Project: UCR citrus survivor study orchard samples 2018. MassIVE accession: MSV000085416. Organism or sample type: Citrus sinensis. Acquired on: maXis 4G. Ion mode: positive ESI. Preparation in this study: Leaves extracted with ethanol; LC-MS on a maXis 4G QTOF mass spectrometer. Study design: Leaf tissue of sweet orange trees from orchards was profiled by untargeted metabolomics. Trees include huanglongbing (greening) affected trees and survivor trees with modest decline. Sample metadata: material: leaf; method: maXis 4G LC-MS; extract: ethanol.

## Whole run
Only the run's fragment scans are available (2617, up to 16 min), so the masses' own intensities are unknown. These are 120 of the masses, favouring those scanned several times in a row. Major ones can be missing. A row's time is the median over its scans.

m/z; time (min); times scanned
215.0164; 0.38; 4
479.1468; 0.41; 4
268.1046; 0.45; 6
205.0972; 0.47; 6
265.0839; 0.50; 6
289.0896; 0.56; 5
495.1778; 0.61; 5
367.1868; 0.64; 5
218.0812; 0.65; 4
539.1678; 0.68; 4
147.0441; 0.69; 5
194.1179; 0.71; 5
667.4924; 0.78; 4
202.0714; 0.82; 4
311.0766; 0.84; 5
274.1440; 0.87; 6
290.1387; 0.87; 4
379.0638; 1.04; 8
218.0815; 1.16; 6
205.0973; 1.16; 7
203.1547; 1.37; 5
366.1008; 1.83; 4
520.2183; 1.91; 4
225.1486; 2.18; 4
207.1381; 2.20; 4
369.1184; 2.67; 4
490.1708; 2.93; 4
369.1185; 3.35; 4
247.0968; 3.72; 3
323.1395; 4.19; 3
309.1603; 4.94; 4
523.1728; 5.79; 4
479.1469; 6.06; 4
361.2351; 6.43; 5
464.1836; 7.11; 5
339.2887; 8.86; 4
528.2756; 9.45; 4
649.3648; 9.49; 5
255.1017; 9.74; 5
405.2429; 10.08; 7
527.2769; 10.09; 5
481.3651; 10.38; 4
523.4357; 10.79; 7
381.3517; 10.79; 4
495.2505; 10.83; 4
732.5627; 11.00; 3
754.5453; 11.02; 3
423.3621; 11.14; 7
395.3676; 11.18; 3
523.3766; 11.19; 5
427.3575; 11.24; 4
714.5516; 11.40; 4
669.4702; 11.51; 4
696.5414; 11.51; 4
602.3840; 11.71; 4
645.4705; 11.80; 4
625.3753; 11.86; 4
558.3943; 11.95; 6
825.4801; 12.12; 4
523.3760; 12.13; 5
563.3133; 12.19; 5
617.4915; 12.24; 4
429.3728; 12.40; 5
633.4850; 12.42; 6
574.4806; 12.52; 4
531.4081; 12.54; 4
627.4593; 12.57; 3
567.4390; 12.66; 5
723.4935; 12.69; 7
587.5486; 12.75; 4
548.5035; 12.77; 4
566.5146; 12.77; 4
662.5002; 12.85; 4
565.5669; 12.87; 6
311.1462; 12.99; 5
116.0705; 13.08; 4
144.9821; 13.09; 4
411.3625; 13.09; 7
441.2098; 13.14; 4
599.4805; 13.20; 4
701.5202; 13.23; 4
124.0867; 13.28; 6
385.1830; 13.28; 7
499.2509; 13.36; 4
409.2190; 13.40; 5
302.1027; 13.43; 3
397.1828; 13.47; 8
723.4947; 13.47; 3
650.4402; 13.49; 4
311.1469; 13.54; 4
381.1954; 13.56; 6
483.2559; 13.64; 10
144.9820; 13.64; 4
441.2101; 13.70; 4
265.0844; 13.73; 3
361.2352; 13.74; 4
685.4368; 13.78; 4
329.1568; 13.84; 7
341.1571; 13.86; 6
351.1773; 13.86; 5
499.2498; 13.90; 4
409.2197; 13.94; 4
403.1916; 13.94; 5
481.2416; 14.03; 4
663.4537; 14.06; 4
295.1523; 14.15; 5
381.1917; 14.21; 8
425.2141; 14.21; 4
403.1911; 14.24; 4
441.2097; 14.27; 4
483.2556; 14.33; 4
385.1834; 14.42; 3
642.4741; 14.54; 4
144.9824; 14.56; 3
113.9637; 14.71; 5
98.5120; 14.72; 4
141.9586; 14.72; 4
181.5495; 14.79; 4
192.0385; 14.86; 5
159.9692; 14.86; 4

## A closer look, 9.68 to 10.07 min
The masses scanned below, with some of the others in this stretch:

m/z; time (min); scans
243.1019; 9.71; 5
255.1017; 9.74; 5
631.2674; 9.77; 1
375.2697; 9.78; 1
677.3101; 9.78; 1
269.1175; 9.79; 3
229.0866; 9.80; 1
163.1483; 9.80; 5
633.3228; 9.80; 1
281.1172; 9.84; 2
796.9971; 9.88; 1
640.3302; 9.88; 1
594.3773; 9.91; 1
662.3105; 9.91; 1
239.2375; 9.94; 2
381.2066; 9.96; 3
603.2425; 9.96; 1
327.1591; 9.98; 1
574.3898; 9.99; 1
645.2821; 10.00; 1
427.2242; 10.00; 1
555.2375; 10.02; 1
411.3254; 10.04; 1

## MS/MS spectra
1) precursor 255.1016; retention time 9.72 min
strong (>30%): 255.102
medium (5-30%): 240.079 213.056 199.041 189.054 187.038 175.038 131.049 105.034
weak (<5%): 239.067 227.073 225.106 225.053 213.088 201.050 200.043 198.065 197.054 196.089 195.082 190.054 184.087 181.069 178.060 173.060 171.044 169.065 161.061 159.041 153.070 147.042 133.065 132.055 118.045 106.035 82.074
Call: Composition C16H15O3+; not identified further. Confidence 0.99.
Fragment ions:
- 255.102: C16H15O3+ precursor
- 240.079: C15H12O3+•
- 213.056: C13H9O3+ (loss of C3H6)
- 196.089: C14H12O+•
- 189.054: C11H9O3+ (loss of C5H6)
- 175.038: C10H7O3+ (loss of C6H8)
- 173.060: C11H9O2+ (loss of C5H6O)
- 171.044: C11H7O2+ (loss of C5H8O)
- 169.065: C12H9O+ (loss of C4H6O2)
- 153.070: C12H9+
- 133.065: C9H9O+
- 131.049: C9H7O+
- 105.034: C7H5O+

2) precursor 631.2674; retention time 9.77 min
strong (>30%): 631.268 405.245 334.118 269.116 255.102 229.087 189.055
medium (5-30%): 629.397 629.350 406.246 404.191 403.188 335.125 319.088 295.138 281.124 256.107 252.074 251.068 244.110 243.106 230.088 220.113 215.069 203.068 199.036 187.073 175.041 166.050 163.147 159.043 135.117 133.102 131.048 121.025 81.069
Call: Fragments with one fitting formula: 135.117 C10H15+, 133.102 C10H13+, 81.069 C6H9+.

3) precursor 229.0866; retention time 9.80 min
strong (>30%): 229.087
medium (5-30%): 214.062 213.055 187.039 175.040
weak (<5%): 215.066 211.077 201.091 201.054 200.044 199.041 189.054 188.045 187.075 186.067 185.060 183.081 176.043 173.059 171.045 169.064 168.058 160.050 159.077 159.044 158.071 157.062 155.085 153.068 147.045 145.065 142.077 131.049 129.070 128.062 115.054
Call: Composition C14H13O3+; not identified further. Confidence 1.00.
Fragment ions:
- 229.087: C14H13O3+ precursor
- 214.062: C13H10O3+•
- 213.055: C13H9O3+ (loss of CH4)
- 201.091: C13H13O2+ (loss of CO)
- 201.054: C12H9O3+ (loss of C2H4)
- 189.054: C11H9O3+ (loss of C3H4)
- 187.075: C12H11O2+ (loss of C2H2O)
- 187.039: C11H7O3+ (loss of C3H6)
- 185.060: C12H9O2+ (loss of C2H4O)
- 183.081: C13H11O+ (loss of CH2O2)
- 175.040: C10H7O3+ (loss of C4H6)
- 173.059: C11H9O2+ (loss of C3H4O)
- 171.045: C11H7O2+ (loss of C3H6O)
- 159.044: C10H7O2+ (loss of C4H6O)
- 155.085: C12H11+ (loss of C2H2O3)
- 147.045: C9H7O2+ (loss of C5H6O)
- 145.065: C10H9O+ (loss of C4H4O2)
- 131.049: C9H7O+ (loss of C5H6O2)
- 129.070: C10H9+
- 115.054: C9H7+

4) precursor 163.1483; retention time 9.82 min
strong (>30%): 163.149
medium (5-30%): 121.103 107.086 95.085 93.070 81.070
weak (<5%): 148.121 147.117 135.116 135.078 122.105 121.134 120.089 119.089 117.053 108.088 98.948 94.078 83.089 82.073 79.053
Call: Composition C12H19+; not identified further. Confidence 1.00.
Fragment ions:
- 163.149: C12H19+ precursor
- 147.117: C11H15+ (loss of CH4)
- 107.086: C8H11+ (loss of C4H8)
- 95.085: C7H11+ (loss of C5H8)
- 93.070: C7H9+ (loss of C5H10)
- 81.070: C6H9+ (loss of C6H10)
- 79.053: C6H7+ (loss of C6H12)

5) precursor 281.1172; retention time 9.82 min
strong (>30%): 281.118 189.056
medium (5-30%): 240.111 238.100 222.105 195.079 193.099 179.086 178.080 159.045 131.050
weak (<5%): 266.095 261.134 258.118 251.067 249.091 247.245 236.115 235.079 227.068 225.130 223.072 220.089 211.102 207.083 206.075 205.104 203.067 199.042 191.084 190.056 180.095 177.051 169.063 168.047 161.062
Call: Composition C18H17O3+; not identified further. Confidence 0.98.
Fragment ions:
- 281.118: C18H17O3+ precursor
- 249.091: C17H13O2+ (loss of CH4O)
- 222.105: C16H14O+•
- 195.079: C14H11O+ (loss of C4H6O2)
- 191.084: C15H11+ (loss of C3H6O3)
- 189.056: C11H9O3+ (loss of C7H8)
- 179.086: C14H11+
- 131.050: C9H7O+

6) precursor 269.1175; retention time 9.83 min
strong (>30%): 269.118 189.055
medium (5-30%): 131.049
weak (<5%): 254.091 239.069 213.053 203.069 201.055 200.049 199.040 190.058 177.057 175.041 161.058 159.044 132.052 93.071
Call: Composition C17H17O3+; not identified further. Confidence 0.98. Class: Coumarins and derivatives.
Fragment ions:
- 269.118: C17H17O3+ precursor
- 239.069: C15H11O3+ (loss of C2H6)
- 203.069: C12H11O3+ (loss of C5H6)
- 199.040: C12H7O3+ (loss of C5H10)
- 189.055: C11H9O3+ (loss of C6H8)
- 159.044: C10H7O2+
- 131.049: C9H7O+

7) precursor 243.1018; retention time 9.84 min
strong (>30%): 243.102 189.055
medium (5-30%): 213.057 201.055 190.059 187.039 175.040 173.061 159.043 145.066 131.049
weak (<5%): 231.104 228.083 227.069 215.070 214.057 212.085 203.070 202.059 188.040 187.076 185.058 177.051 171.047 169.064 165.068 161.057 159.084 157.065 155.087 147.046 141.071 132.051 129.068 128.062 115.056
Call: Composition C15H15O3+; not identified further. Confidence 1.00.
Fragment ions:
- 243.102: C15H15O3+ precursor
- 215.070: C13H11O3+ (loss of C2H4)
- 203.070: C12H11O3+ (loss of C3H4)
- 201.055: C12H9O3+ (loss of C3H6)
- 189.055: C11H9O3+ (loss of C4H6)
- 187.076: C12H11O2+ (loss of C3H4O)
- 187.039: C11H7O3+ (loss of C4H8)
- 185.058: C12H9O2+ (loss of C3H6O)
- 175.040: C10H7O3+ (loss of C5H8)
- 159.043: C10H7O2+ (loss of C5H8O)
- 145.066: C10H9O+ (loss of C5H6O2)
- 131.049: C9H7O+

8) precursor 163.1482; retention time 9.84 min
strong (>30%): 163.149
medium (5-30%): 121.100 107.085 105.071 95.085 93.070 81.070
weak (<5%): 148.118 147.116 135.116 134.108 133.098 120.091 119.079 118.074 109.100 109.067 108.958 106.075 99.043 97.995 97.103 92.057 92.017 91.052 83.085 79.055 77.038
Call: Composition C12H19+; not identified further. Confidence 1.00.
Fragment ions:
- 163.149: C12H19+ precursor
- 147.116: C11H15+ (loss of CH4)
- 135.116: C10H15+ (loss of C2H4)
- 121.100: C9H13+ (loss of C3H6)
- 109.100: C8H13+ (loss of C4H6)
- 107.085: C8H11+ (loss of C4H8)
- 105.071: C8H9+ (loss of C4H10)
- 95.085: C7H11+ (loss of C5H8)
- 93.070: C7H9+ (loss of C5H10)
- 83.085: C6H11+ (loss of C6H8)
- 81.070: C6H9+ (loss of C6H10)
- 79.055: C6H7+ (loss of C6H12)
- 77.038: C6H5+ (loss of C6H14)

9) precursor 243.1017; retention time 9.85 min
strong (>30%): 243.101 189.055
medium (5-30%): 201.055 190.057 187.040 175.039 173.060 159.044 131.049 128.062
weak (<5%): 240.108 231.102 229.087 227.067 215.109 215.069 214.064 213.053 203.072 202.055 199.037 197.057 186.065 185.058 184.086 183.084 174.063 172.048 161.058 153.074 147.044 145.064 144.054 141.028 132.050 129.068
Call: Composition C15H15O3+; not identified further. Confidence 1.00. Class: Coumarins and derivatives.
Fragment ions:
- 243.101: C15H15O3+ precursor
- 229.087: C14H13O3+ (loss of CH2)
- 215.069: C13H11O3+ (loss of C2H4)
- 213.053: C13H9O3+ (loss of C2H6)
- 201.055: C12H9O3+ (loss of C3H6)
- 189.055: C11H9O3+ (loss of C4H6)
- 175.039: C10H7O3+ (loss of C5H8)
- 173.060: C11H9O2+ (loss of C4H6O)
- 159.044: C10H7O2+ (loss of C5H8O)
- 147.044: C9H7O2+ (loss of C6H8O)
- 145.064: C10H9O+ (loss of C5H6O2)
- 131.049: C9H7O+
- 128.062: C10H8+•

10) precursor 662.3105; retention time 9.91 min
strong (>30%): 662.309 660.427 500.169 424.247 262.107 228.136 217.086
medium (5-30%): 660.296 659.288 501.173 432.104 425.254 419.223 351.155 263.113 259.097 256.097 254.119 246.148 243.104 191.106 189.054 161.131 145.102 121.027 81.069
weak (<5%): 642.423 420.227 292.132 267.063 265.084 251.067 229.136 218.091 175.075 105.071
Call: Tentative formulas, best first: C41H44NO7+, score 0.20. Fragments with one fitting formula: 145.102 C11H13+, 105.071 C8H9+.

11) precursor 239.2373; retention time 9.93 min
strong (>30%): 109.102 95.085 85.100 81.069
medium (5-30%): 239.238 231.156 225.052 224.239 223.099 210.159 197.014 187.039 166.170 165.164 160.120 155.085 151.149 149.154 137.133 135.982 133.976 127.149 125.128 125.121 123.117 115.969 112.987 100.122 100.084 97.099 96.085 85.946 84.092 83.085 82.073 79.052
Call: Composition C16H31O+; not identified further. Confidence 1.00. Class: Fatty Acyls.
Fragment ions:
- 239.238: C16H31O+ precursor
- 165.164: C12H21+ (loss of C4H10O)
- 151.149: C11H19+ (loss of C5H12O)
- 137.133: C10H17+
- 127.149: C9H19+
- 123.117: C9H15+
- 109.102: C8H13+
- 95.085: C7H11+
- 83.085: C6H11+
- 81.069: C6H9+

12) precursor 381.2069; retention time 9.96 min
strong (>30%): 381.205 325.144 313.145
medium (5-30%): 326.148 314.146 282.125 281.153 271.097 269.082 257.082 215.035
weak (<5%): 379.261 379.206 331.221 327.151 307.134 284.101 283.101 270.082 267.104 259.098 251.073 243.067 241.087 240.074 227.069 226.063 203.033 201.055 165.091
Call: Likely formula C24H28O4 ([M+H]+, ion C24H29O4+). Confidence 0.91.
Fragment ions:
- 381.205: C24H29O4+ precursor
- 325.144: C20H21O4+ (loss of C4H8)
- 313.145: C19H21O4+ (loss of C5H8)
- 281.153: C19H21O2+
- 271.097: C16H15O4+
- 269.082: C16H13O4+
- 257.082: C15H13O4+
- 215.035: C12H7O4+

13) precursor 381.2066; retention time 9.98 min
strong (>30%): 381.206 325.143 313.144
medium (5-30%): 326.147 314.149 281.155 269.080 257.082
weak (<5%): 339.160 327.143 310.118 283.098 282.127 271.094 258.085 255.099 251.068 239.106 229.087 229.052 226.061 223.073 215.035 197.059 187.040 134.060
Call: Likely formula C24H28O4 ([M+H]+, ion C24H29O4+). Confidence 0.92.
Fragment ions:
- 381.206: C24H29O4+ precursor
- 325.143: C20H21O4+ (loss of C4H8)
- 313.144: C19H21O4+ (loss of C5H8)
- 283.098: C17H15O4+ (loss of C7H14)
- 281.155: C19H21O2+
- 269.080: C16H13O4+
- 257.082: C15H13O4+
- 215.035: C12H7O4+

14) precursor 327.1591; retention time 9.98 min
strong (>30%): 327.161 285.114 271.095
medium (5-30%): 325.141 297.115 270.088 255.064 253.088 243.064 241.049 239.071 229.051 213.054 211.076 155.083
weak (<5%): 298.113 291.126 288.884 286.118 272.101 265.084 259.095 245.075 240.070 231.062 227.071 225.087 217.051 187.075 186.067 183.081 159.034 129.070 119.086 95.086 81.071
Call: Likely formula C20H22O4 ([M+H]+, ion C20H23O4+). Confidence 0.95.
Fragment ions:
- 327.161: C20H23O4+ precursor
- 271.095: C16H15O4+ (loss of C4H8)
- 270.088: C16H14O4+•
- 265.084: C17H13O3+
- 259.095: C15H15O4+ (loss of C5H8)
- 255.064: C15H11O4+ (loss of C5H12)
- 243.064: C14H11O4+ (loss of C6H12)
- 241.049: C14H9O4+ (loss of C6H14)
- 239.071: C15H11O3+ (loss of C5H12O)
- 229.051: C13H9O4+ (loss of C7H14)
- 227.071: C14H11O3+
- 213.054: C13H9O3+
- 211.076: C14H11O2+
- 187.075: C12H11O2+
- 186.067: C12H10O2+•
- 183.081: C13H11O+
- 129.070: C10H9+
- 119.086: C9H11+
- 95.086: C7H11+
Structure candidates for C20H22O4 [M+H]+, most likely first:
- Dentatin, C=CC(C)(C)c1c2c(c(OC)c3ccc(=O)oc13)C=CC(C)(C)O2: 0.29
- C=CC(C)(C)c1c(OC)c2c(c3ccc(=O)oc13)OC(C)(C)C=C2: 0.17
- not listed: 0.54

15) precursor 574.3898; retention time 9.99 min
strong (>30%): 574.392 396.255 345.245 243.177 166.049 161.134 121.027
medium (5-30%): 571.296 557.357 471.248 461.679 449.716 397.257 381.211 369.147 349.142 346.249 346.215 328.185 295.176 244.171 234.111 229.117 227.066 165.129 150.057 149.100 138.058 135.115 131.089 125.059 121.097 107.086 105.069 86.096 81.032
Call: Fragments with one fitting formula: 107.086 C8H11+, 86.096 C5H12N+.

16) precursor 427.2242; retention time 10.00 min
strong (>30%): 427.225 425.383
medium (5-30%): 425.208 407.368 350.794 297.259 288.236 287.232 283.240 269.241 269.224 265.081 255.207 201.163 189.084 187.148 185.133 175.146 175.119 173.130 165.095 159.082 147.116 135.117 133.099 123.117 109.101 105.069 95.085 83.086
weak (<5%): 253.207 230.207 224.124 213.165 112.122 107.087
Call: Fragments with one fitting formula: 147.116 C11H15+, 135.117 C10H15+, 123.117 C9H15+, 109.101 C8H13+, 105.069 C8H9+, 95.085 C7H11+, 83.086 C6H11+.

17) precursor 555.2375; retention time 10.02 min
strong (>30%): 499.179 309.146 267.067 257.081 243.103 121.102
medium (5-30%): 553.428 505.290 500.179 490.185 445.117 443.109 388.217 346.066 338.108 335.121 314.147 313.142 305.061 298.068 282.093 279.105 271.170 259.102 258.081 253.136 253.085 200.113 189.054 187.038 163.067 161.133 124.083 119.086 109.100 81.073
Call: Fragments with one fitting formula: 161.133 C12H17+, 121.102 C9H13+, 119.086 C9H11+.

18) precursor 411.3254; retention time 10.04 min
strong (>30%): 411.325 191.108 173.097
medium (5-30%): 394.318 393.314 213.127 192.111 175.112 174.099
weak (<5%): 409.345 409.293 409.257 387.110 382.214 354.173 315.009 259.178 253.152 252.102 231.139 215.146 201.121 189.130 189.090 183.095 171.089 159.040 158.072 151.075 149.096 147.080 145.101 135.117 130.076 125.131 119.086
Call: Composition C28H43O2+; not identified further. Confidence 1.00. Class: Steroids and steroid derivatives.
Fragment ions:
- 411.325: C28H43O2+ precursor
- 393.314: C28H41O+ (loss of H2O)
- 231.139: C15H19O2+
- 213.127: C15H17O+
- 191.108: C12H15O2+
- 189.090: C12H13O2+
- 175.112: C12H15O+
- 173.097: C12H13O+
- 158.072: C11H10O+•
- 151.075: C9H11O2+
- 149.096: C10H13O+
- 147.080: C10H11O+
- 145.101: C11H13+
- 135.117: C10H15+
- 119.086: C9H11+

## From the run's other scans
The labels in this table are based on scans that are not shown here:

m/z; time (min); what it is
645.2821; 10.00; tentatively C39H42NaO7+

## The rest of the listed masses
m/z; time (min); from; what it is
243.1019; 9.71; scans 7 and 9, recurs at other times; C15H15O3+ (perhaps background, or a peak's tail)
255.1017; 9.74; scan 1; C16H15O3+
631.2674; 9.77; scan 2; unassigned
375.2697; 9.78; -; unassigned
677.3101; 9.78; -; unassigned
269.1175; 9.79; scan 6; C17H17O3+
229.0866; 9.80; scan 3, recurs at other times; C14H13O3+ (perhaps background, or a peak's tail)
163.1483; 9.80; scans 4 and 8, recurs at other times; C12H19+ (perhaps background, or a peak's tail)
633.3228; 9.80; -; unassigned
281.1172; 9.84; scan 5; C18H17O3+
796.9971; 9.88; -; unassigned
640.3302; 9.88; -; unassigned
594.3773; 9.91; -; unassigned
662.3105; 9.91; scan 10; unassigned
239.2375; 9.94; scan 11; C16H31O+
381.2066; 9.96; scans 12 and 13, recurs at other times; probably C24H28O4 [M+H]+ (perhaps background, or a peak's tail)
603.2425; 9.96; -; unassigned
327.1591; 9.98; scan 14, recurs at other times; probably C20H22O4 [M+H]+ (perhaps background, or a peak's tail)
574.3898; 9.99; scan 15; unassigned
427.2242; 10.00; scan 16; unassigned
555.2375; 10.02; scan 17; unassigned
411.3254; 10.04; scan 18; C28H43O2+